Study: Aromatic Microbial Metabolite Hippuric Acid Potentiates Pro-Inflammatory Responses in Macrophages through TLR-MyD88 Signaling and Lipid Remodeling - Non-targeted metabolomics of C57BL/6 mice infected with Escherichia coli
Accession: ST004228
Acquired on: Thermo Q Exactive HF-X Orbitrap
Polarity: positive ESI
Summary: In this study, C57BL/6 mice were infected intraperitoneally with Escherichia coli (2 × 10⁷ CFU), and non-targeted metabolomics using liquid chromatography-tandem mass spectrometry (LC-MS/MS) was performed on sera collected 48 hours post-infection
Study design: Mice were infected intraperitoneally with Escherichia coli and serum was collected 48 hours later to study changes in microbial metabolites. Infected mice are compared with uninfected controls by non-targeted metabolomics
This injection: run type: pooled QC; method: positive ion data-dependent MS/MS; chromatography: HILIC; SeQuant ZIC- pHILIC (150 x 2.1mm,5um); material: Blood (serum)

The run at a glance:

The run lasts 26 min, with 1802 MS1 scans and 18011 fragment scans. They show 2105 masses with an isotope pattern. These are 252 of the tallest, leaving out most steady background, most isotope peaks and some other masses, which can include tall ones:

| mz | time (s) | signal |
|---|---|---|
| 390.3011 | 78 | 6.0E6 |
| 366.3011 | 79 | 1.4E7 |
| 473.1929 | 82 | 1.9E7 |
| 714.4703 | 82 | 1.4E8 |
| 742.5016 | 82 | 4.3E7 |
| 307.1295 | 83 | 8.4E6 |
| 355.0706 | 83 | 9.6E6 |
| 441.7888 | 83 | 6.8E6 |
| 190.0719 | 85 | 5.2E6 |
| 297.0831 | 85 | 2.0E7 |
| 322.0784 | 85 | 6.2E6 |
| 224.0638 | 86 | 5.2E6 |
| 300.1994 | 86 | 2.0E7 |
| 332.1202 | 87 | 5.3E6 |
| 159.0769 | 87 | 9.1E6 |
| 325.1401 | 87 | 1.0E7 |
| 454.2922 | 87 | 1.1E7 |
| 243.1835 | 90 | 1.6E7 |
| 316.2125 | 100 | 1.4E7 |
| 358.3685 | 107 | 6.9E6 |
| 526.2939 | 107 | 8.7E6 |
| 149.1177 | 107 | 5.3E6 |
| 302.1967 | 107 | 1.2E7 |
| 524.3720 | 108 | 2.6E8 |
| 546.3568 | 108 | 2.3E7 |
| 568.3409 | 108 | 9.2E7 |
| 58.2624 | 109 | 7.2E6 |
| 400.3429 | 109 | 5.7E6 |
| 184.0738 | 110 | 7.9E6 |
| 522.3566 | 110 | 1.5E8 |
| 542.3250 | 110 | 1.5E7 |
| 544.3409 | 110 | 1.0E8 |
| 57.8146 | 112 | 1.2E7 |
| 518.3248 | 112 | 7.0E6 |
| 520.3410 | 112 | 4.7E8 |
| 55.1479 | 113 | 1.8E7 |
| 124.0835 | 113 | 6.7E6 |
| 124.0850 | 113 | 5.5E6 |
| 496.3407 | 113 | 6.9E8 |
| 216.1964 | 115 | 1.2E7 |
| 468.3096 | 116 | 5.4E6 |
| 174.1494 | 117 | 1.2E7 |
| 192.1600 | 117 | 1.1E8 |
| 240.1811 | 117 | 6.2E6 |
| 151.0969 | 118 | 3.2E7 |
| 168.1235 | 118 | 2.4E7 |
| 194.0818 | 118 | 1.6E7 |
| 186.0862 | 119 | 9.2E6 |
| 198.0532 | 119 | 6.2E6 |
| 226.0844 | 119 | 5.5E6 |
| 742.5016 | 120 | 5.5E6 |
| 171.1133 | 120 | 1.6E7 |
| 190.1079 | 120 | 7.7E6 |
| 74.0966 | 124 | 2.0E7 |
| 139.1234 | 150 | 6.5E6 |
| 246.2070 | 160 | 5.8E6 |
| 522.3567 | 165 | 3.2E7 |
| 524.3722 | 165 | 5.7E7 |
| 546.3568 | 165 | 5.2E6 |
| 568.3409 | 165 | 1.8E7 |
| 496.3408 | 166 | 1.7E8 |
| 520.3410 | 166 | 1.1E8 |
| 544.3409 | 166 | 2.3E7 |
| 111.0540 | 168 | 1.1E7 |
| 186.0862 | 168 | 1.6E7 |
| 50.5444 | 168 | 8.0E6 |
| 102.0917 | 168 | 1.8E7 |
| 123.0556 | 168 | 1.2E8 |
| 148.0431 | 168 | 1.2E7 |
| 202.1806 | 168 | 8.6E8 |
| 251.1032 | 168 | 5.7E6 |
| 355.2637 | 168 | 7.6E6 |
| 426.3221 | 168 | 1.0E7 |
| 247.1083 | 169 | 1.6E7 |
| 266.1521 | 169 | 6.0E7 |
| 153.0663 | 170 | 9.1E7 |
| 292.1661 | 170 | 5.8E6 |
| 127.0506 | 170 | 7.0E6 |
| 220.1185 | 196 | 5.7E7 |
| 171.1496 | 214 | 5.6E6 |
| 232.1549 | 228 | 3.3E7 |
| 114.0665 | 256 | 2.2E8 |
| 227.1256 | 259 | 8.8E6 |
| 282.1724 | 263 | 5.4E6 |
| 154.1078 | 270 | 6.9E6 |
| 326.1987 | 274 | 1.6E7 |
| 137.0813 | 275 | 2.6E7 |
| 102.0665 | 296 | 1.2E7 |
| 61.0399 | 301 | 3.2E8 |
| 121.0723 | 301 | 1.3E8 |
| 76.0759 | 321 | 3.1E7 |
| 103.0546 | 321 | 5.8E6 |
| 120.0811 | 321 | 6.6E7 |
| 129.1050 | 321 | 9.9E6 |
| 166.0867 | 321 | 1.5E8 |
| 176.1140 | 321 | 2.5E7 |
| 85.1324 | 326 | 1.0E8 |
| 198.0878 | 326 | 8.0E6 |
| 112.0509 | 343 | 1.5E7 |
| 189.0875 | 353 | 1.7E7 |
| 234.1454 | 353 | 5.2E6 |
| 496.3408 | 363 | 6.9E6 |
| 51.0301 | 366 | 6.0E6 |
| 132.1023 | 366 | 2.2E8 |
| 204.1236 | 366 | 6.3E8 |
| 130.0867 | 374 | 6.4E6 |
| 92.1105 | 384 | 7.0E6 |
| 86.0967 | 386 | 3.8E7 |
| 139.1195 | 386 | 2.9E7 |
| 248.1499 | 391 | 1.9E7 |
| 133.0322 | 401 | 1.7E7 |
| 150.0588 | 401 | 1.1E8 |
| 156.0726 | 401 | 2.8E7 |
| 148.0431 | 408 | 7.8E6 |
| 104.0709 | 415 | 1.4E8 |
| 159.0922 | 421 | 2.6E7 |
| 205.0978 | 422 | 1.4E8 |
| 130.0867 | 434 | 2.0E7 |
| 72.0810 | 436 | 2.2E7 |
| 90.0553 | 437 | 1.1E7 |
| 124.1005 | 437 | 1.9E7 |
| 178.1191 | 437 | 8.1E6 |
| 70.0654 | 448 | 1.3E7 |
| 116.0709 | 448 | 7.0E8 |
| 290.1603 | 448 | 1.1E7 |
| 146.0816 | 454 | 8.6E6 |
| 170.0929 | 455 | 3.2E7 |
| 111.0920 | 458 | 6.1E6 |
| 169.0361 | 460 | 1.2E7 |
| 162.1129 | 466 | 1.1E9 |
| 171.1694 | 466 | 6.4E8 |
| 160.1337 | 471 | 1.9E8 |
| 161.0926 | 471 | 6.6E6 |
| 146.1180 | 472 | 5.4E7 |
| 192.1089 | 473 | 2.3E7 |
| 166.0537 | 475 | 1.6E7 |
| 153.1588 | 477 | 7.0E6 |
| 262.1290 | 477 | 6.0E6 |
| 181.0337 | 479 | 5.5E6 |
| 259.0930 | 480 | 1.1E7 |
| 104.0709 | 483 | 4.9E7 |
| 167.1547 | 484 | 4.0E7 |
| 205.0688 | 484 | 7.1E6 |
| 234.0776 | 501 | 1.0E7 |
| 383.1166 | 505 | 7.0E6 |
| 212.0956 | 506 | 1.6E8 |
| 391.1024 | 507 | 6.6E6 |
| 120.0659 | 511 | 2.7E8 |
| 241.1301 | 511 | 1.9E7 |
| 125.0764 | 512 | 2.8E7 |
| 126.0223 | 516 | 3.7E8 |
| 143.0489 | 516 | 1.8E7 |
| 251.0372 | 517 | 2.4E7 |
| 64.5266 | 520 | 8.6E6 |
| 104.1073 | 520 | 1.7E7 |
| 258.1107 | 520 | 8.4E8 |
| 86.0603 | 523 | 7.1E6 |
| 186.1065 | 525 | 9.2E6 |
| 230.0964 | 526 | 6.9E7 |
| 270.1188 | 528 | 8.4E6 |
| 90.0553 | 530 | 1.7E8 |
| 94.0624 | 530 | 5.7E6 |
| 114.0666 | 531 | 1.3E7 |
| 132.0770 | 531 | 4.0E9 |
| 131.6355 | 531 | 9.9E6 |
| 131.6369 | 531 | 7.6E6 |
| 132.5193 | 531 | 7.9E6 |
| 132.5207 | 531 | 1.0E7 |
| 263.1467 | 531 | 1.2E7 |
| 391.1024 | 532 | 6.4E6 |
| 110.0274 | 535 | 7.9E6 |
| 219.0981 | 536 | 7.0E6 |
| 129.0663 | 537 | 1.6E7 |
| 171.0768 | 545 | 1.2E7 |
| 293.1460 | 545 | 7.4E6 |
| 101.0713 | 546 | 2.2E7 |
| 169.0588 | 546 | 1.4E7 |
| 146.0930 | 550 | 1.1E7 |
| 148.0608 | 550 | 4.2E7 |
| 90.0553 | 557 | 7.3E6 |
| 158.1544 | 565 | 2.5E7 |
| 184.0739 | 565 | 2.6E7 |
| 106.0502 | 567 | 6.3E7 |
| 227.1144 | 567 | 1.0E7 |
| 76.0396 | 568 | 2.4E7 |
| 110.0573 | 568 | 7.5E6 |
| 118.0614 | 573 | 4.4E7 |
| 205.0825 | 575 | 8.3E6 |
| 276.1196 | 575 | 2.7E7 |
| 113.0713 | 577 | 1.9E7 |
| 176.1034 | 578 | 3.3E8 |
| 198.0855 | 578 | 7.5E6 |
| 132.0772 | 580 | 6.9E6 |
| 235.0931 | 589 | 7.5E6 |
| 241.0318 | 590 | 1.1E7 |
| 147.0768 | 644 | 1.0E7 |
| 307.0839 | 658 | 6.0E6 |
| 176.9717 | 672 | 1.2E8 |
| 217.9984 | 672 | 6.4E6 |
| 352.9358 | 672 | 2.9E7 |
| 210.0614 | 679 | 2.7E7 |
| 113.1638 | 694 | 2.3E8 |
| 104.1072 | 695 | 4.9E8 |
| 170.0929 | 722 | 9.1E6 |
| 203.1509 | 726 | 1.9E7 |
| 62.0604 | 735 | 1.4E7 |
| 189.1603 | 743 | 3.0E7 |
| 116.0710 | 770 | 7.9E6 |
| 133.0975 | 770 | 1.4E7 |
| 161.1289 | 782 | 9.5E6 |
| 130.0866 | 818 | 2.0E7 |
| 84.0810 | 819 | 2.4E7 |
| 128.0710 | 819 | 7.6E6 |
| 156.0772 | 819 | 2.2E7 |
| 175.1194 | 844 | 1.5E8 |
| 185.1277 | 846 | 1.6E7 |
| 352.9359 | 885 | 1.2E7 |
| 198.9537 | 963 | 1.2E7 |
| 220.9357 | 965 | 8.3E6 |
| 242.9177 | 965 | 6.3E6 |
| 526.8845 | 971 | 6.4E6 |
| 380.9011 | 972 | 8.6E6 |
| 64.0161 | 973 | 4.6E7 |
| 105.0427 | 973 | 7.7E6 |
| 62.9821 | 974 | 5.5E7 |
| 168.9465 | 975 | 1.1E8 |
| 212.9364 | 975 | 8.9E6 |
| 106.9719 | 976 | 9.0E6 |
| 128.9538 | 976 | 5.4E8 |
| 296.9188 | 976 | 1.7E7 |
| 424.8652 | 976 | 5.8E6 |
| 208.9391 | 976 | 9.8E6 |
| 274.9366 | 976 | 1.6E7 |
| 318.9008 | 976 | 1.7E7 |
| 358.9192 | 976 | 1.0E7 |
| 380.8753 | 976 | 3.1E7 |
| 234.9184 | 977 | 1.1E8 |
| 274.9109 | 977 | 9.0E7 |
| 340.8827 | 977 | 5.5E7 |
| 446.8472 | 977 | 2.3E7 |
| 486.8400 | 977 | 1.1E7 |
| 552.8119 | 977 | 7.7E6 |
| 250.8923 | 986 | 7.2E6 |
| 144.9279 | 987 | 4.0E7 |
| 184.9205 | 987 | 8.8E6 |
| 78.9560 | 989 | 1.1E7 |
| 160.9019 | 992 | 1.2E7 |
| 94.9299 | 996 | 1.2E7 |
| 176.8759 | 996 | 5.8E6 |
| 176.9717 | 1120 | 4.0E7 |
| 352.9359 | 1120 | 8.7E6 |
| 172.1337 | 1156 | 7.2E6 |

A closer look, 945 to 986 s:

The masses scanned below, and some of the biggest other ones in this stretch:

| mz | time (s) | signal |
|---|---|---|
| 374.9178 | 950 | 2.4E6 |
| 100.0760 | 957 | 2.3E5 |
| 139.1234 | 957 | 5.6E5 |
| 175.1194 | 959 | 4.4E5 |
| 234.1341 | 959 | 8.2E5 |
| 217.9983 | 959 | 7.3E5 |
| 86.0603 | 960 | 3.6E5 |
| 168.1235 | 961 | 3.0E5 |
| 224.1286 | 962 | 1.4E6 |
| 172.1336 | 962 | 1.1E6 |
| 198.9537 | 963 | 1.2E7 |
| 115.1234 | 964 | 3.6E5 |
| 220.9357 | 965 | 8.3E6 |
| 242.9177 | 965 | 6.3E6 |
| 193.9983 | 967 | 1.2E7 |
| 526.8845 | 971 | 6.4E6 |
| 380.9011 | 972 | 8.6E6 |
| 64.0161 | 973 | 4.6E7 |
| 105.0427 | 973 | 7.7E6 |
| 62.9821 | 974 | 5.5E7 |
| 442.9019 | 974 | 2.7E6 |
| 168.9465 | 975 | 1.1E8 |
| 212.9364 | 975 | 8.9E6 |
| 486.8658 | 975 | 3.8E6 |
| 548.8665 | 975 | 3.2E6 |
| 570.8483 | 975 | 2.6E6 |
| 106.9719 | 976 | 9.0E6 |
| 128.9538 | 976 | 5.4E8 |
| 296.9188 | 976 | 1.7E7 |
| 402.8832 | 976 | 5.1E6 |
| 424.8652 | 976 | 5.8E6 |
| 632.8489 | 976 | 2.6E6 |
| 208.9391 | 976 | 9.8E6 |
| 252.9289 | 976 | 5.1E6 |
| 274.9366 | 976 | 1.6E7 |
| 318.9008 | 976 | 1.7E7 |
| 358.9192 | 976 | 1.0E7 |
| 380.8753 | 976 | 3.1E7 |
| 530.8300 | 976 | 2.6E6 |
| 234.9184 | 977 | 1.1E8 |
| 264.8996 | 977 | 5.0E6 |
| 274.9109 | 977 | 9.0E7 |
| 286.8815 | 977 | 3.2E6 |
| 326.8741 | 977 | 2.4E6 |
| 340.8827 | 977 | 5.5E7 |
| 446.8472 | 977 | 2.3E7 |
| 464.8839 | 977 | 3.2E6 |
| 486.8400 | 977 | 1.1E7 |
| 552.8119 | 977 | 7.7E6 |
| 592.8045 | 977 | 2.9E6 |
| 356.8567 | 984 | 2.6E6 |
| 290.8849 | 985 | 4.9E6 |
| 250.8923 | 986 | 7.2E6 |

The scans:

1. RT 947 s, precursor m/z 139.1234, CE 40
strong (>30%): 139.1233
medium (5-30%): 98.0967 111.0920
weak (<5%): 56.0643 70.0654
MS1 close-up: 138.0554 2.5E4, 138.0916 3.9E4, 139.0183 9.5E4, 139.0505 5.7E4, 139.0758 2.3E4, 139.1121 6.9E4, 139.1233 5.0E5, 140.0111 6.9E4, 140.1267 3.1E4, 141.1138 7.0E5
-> The ion is C8H15N2+.
Peak assignments:
70.0654 = C4H8N+ (C4H7N lost)
98.0967 = C6H12N+ (C2H3N lost)
111.0920 = C6H11N2+ (C2H4 lost)
139.1233 = C8H15N2+ precursor

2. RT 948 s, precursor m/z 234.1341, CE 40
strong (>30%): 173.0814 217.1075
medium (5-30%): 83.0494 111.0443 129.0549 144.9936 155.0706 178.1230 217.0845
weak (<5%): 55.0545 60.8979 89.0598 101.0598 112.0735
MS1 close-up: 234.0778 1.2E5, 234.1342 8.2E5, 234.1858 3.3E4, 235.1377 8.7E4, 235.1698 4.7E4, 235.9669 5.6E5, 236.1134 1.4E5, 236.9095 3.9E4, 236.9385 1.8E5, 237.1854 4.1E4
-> The ion is C10H20NO5+.
Peak assignments:
83.0494 = C5H7O+ (C5H13NO4 lost)
111.0443 = C6H7O2+
129.0549 = C6H9O3+ (C4H11NO2 lost)
155.0706 = C8H11O3+
173.0814 = C8H13O4+ (C2H7NO lost)
217.1075 = C10H17O5+ (NH3 lost)

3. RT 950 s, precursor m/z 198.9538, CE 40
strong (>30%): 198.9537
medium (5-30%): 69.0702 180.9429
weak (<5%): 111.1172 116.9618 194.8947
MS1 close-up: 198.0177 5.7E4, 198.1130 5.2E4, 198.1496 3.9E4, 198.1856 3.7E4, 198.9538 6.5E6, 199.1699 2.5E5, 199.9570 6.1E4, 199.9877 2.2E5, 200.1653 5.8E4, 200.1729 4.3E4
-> Likely Medronic acid, O=P(O)(O)CP(=O)(O)O (CH6O6P2, [M+Na]+). Class: Organic phosphonic acids and derivatives.
Peak assignments:
180.9429 = CH4NaO5P2+ (H2O lost)
198.9537 = CH6NaO6P2+ precursor
Chance of each structure for CH6O6P2 [M+Na]+:
Medronic acid, O=P(O)(O)CP(=O)(O)O (0.80)
none of these (0.20)

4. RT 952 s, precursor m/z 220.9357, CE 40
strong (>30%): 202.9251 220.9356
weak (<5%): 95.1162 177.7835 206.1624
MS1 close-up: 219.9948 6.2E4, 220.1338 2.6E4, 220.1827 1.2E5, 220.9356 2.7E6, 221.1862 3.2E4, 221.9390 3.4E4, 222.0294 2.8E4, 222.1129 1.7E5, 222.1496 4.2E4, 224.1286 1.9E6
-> Elutes with scan 3, and the two masses fit one molecule, CH6O6P2, as [M+Na]+ there and [M+2Na-H]+ here. Without that clue: Reads as inorganic or metal-containing ion.

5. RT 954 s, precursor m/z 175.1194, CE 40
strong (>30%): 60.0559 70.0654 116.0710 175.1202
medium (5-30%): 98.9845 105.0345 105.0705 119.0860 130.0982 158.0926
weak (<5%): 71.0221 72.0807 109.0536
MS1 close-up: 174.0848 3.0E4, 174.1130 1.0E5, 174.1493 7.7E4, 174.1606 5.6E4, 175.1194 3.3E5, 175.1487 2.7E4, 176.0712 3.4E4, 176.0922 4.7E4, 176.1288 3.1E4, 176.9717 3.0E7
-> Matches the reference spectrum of Arginine. Formula C6H14N4O2, ion [M+H]+, structure N=C(N)NCCCC(N)C(=O)O. Isomers are not excluded. Compound class: Organic acids and derivatives / Carboxylic acids and derivatives.
Peak assignments:
70.0654 = C4H8N+ (C2H7N3O2 lost)
116.0710 = C5H10NO2+ (CH5N3 lost)
130.0982 = C5H12N3O+ (CH3NO lost)
158.0926 = C6H12N3O2+ (NH3 lost)
175.1202 = C6H15N4O2+ precursor

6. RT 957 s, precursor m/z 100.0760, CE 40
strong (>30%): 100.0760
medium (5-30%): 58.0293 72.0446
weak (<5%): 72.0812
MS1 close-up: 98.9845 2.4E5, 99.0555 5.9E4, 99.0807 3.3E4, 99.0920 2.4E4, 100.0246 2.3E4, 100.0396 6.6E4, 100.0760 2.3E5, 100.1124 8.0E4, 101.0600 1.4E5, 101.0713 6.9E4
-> The ion is C5H10NO+.
Peak assignments:
58.0293 = C2H4NO+ (C3H6 lost)
72.0446 = C3H6NO+ (C2H4 lost)
72.0812 = C4H10N+ (CO lost)
100.0760 = C5H10NO+ precursor
Chance of each structure for C5H9NO [M+H]+:
1-propylaziridin-2-one, CCCN1CC1=O (0.40)
3-methyl-6-oxa-2-azabicyclo[3.1.0]hexane, CC1CC2OC2N1 (0.16)
2-methylazetidine-1-carbaldehyde, CC1CCN1C=O (0.05)
none of these (0.39)

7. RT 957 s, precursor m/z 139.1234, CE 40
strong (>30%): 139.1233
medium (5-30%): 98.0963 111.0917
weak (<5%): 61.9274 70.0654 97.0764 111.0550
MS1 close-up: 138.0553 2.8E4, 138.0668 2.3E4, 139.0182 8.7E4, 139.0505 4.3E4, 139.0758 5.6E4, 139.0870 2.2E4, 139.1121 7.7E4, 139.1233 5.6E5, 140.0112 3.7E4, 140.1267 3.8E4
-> The ion is C8H15N2+.
Peak assignments:
70.0654 = C4H8N+ (C4H7N lost)
97.0764 = C5H9N2+ (C3H6 lost)
98.0963 = C6H12N+ (C2H3N lost)
111.0917 = C6H11N2+ (C2H4 lost)
139.1233 = C8H15N2+ precursor

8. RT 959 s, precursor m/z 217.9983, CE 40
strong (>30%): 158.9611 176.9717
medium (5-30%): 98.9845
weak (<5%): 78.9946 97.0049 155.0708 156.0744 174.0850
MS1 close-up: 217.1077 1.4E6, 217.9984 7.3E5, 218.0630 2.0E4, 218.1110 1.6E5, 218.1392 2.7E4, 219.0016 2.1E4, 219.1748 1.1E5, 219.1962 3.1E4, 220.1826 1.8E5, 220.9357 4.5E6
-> Best ion formula, uncertain: C3H10NO6P2+. Class: Organic phosphonic acids and derivatives.
Peak assignments:
158.9611 = CH5O5P2+ (C2H5NO lost)
176.9717 = CH7O6P2+ (C2H3N lost)

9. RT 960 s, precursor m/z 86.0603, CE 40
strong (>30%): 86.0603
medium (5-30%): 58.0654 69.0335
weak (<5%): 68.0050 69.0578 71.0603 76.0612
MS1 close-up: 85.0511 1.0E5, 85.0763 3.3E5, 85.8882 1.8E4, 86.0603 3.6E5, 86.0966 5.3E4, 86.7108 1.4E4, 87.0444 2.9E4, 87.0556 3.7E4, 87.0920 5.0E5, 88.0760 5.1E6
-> C4H8NO+; most likely C4H7NO as [M+H]+. No structure assigned.
Peak assignments:
58.0654 = C3H8N+ (CO lost)
69.0335 = C4H5O+ (NH3 lost)
86.0603 = C4H8NO+ precursor
Chance of each structure for C4H7NO [M+H]+:
2-Pyrrolidinone, OC1=NCCC1 (0.14)
none of these (0.86)

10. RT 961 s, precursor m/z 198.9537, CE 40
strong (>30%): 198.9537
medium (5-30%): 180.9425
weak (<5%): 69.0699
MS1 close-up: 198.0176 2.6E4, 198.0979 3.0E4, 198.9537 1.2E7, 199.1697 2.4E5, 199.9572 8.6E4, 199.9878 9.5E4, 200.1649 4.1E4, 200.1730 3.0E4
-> Likely Medronic acid, O=P(O)(O)CP(=O)(O)O (CH6O6P2, [M+Na]+). This scan alone may not settle the call.
Peak assignments:
180.9425 = CH4NaO5P2+ (H2O lost)
198.9537 = CH6NaO6P2+ precursor
Chance of each structure for CH6O6P2 [M+Na]+:
Medronic acid, O=P(O)(O)CP(=O)(O)O (0.77)
none of these (0.23)

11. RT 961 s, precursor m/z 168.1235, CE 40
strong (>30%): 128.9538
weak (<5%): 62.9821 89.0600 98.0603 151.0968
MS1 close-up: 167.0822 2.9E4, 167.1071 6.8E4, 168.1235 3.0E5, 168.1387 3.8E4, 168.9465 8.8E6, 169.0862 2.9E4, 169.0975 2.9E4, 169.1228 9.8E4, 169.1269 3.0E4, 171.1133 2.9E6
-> The ion is C6H18NO4+. This scan alone may not settle the call. Some main peaks are unassigned, so the spectrum may be mixed.

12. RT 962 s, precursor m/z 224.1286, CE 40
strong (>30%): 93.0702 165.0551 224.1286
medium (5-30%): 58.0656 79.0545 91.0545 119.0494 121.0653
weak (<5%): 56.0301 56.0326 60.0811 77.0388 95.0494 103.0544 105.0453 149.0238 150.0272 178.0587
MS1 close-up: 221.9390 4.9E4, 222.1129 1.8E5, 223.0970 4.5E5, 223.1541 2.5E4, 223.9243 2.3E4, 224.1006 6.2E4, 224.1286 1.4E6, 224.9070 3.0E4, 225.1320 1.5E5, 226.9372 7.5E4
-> The ion is C12H18NO3+.
Peak assignments:
58.0656 = C3H8N+ (C9H10O3 lost)
60.0811 = C3H10N+ (C9H8O3 lost)
77.0388 = C6H5+ (C6H13NO3 lost)
79.0545 = C6H7+ (C6H11NO3 lost)
91.0545 = C7H7+ (C5H11NO3 lost)
93.0702 = C7H9+ (C5H9NO3 lost)
95.0494 = C6H7O+ (C6H11NO2 lost)
119.0494 = C8H7O+ (C4H11NO2 lost)
121.0653 = C8H9O+ (C4H9NO2 lost)
165.0551 = C9H9O3+ (C3H9N lost)
224.1286 = C12H18NO3+ precursor
Chance of each structure for C12H18NO3 [M]+:
tyrosine betaine, C[N+](C)(C)C(Cc1ccc(O)cc1)C(=O)O (0.10)
C[N+](C)(C)CC(OC(=O)O)c1ccccc1 (in silico) (0.05)
none of these (0.85)

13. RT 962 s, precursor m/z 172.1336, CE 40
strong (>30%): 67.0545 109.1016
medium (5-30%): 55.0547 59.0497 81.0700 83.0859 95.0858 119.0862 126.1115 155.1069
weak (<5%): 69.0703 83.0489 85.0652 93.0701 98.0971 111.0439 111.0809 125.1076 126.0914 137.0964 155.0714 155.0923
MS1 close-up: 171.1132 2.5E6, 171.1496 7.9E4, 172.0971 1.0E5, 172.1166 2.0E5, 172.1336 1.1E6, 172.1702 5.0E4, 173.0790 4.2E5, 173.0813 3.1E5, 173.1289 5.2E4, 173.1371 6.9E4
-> The ion is C9H18NO2+.
Peak assignments:
55.0547 = C4H7+ (C5H11NO2 lost)
59.0497 = C3H7O+ (C6H11NO lost)
67.0545 = C5H7+ (C4H11NO2 lost)
81.0700 = C6H9+ (C3H9NO2 lost)
83.0859 = C6H11+ (C3H7NO2 lost)
95.0858 = C7H11+ (C2H7NO2 lost)
109.1016 = C8H13+ (CH5NO2 lost)
119.0862 = C9H11+ (2 H2O + NH3 lost)
155.1069 = C9H15O2+ (NH3 lost)

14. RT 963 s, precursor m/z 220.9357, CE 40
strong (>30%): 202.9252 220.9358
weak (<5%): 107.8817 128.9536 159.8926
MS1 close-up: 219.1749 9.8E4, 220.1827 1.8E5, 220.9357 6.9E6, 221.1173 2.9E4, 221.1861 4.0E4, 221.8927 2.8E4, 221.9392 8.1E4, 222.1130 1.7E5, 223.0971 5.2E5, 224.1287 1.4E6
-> This mass peaks at the same time as that of scan 3, and the two masses fit one molecule, CH6O6P2, as [M+Na]+ there and [M+2Na-H]+ here. Going by this scan only: Reads as inorganic or metal-containing ion.

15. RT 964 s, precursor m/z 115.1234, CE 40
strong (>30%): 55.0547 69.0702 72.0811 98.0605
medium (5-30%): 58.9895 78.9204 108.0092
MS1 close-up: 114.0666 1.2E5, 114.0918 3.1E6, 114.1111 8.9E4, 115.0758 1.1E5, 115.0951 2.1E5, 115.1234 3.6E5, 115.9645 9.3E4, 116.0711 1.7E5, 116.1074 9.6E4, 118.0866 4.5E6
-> C6H15N2+; most likely C6H14N2 as [M+H]+. No structure assigned. The spectrum may be mixed.
Peak assignments:
55.0547 = C4H7+ (C2H8N2 lost)
69.0702 = C5H9+ (CH6N2 lost)
72.0811 = C4H10N+ (C2H5N lost)

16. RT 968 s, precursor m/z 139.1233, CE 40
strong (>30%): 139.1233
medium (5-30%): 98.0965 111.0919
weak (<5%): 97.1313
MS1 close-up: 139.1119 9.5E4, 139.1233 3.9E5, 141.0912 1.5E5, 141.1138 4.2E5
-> The ion is C8H15N2+.
Peak assignments:
98.0965 = C6H12N+ (C2H3N lost)
111.0919 = C6H11N2+ (C2H4 lost)
139.1233 = C8H15N2+ precursor

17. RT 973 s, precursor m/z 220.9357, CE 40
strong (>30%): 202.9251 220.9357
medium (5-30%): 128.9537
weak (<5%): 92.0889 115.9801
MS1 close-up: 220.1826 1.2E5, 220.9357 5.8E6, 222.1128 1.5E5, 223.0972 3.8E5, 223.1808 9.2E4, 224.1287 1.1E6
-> This mass peaks at the same time as that of scan 3, and together they fit one molecule, CH6O6P2, as [M+Na]+ there and [M+2Na-H]+ here. Going by this scan only: Reads as inorganic or metal-containing ion.

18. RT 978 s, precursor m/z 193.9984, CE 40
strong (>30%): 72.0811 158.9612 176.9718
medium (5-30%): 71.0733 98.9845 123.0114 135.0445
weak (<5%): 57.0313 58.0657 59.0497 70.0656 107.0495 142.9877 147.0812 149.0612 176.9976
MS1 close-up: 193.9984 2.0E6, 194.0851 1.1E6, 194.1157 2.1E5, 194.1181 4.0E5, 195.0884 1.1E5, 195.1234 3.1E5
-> CH10NO6P2+; most likely CH6O6P2 as [M+NH4]+. No structure assigned.
Peak assignments:
158.9612 = CH5O5P2+ (H2O + NH3 lost)
176.9718 = CH7O6P2+ (NH3 lost)
Chance of each structure for CH6O6P2 [M+NH4]+:
Medronic acid, O=P(O)(O)CP(=O)(O)O (0.46)
none of these (0.54)

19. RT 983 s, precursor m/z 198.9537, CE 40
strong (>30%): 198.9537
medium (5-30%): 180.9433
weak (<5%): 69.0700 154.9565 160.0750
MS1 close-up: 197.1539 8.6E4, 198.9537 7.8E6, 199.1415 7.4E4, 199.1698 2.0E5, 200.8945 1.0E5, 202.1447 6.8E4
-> Best ion formula, uncertain: CH6NaO6P2+. Class: Organic phosphonic acids and derivatives.
Peak assignments:
180.9433 = CH4NaO5P2+ (H2O lost)
198.9537 = CH6NaO6P2+ precursor
Chance of each structure for CH6O6P2 [M+Na]+:
Medronic acid, O=P(O)(O)CP(=O)(O)O (0.49)
none of these (0.51)

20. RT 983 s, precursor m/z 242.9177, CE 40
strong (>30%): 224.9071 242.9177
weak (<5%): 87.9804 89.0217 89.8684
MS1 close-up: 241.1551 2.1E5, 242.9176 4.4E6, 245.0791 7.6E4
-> Reads as inorganic or metal-containing ion.

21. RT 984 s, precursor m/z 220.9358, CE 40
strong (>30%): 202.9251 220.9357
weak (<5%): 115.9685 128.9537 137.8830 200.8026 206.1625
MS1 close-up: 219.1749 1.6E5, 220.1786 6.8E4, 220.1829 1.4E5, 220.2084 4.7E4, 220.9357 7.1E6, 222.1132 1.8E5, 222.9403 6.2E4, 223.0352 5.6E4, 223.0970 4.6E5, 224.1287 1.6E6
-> This mass peaks at the same time as that of scan 3, and together they fit one molecule, CH6O6P2, as [M+Na]+ there and [M+2Na-H]+ here. Going by this scan only: Reads as inorganic or metal-containing ion.

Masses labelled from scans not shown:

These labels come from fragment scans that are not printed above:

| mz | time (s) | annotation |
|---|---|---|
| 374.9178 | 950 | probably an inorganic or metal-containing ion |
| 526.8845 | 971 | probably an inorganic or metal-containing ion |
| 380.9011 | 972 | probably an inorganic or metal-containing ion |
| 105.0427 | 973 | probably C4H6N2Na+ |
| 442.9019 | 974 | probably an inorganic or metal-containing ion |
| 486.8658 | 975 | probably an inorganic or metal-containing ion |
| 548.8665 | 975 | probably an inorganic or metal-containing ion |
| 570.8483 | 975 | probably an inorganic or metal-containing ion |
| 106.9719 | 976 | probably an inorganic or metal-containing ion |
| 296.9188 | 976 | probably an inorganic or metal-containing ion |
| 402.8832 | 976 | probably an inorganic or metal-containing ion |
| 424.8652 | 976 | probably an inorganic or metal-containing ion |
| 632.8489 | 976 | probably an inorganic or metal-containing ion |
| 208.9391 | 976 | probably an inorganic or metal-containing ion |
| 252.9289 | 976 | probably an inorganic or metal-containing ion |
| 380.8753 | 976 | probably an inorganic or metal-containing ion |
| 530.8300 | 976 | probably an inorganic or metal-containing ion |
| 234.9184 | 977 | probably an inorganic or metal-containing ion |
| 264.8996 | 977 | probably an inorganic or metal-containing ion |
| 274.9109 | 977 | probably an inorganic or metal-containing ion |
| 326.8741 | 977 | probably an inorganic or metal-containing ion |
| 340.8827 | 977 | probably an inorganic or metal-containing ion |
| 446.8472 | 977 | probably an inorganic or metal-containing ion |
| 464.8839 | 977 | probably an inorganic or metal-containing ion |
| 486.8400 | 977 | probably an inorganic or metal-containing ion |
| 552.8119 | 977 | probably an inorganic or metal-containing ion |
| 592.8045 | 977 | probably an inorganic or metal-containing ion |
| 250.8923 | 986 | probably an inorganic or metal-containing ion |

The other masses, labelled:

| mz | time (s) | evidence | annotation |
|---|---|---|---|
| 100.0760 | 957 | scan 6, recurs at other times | C5H10NO+ (perhaps background, or a peak's tail) |
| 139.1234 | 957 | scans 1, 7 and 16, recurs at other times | C8H15N2+ (perhaps background, or a peak's tail) |
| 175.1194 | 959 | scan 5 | putatively Arginine, C6H14N4O2 [M+H]+ |
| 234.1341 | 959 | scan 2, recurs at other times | C10H20NO5+ (perhaps background, or a peak's tail) |
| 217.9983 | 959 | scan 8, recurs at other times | tentatively C3H10NO6P2+ (perhaps background, or a peak's tail) |
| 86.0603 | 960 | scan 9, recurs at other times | probably C4H7NO [M+H]+ (perhaps background, or a peak's tail) |
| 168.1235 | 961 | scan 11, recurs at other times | probably C6H18NO4+ (the spectrum may be mixed) (perhaps background, or a peak's tail) |
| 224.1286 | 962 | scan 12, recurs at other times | C12H18NO3+ (perhaps background, or a peak's tail) |
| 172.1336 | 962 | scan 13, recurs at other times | C9H18NO2+ (perhaps background, or a peak's tail) |
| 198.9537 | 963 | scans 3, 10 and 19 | likely Medronic acid, CH6O6P2 [M+Na]+ |
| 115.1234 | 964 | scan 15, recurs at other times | probably C6H14N2 [M+H]+ (the spectrum may be mixed) (perhaps background, or a peak's tail) |
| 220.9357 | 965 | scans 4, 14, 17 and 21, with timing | probably [M+2Na-H]+ of the molecule that gives 198.9537 (likely Medronic acid) |
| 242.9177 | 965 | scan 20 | probably an inorganic or metal-containing ion |
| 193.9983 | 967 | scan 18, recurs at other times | probably CH6O6P2 [M+NH4]+ (perhaps background, or a peak's tail) |
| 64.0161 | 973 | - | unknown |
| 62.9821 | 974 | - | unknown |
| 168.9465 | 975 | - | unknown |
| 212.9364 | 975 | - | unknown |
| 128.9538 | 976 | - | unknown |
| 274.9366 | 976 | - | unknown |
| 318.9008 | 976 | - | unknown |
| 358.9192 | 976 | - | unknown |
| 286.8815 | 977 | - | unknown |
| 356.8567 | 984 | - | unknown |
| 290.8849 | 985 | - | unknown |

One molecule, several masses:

- At 963 s, 2 masses probably come from one molecule, likely Medronic acid (CH6O6P2): 198.9537 [M+Na]+ and 220.9357 [M+2Na-H]+.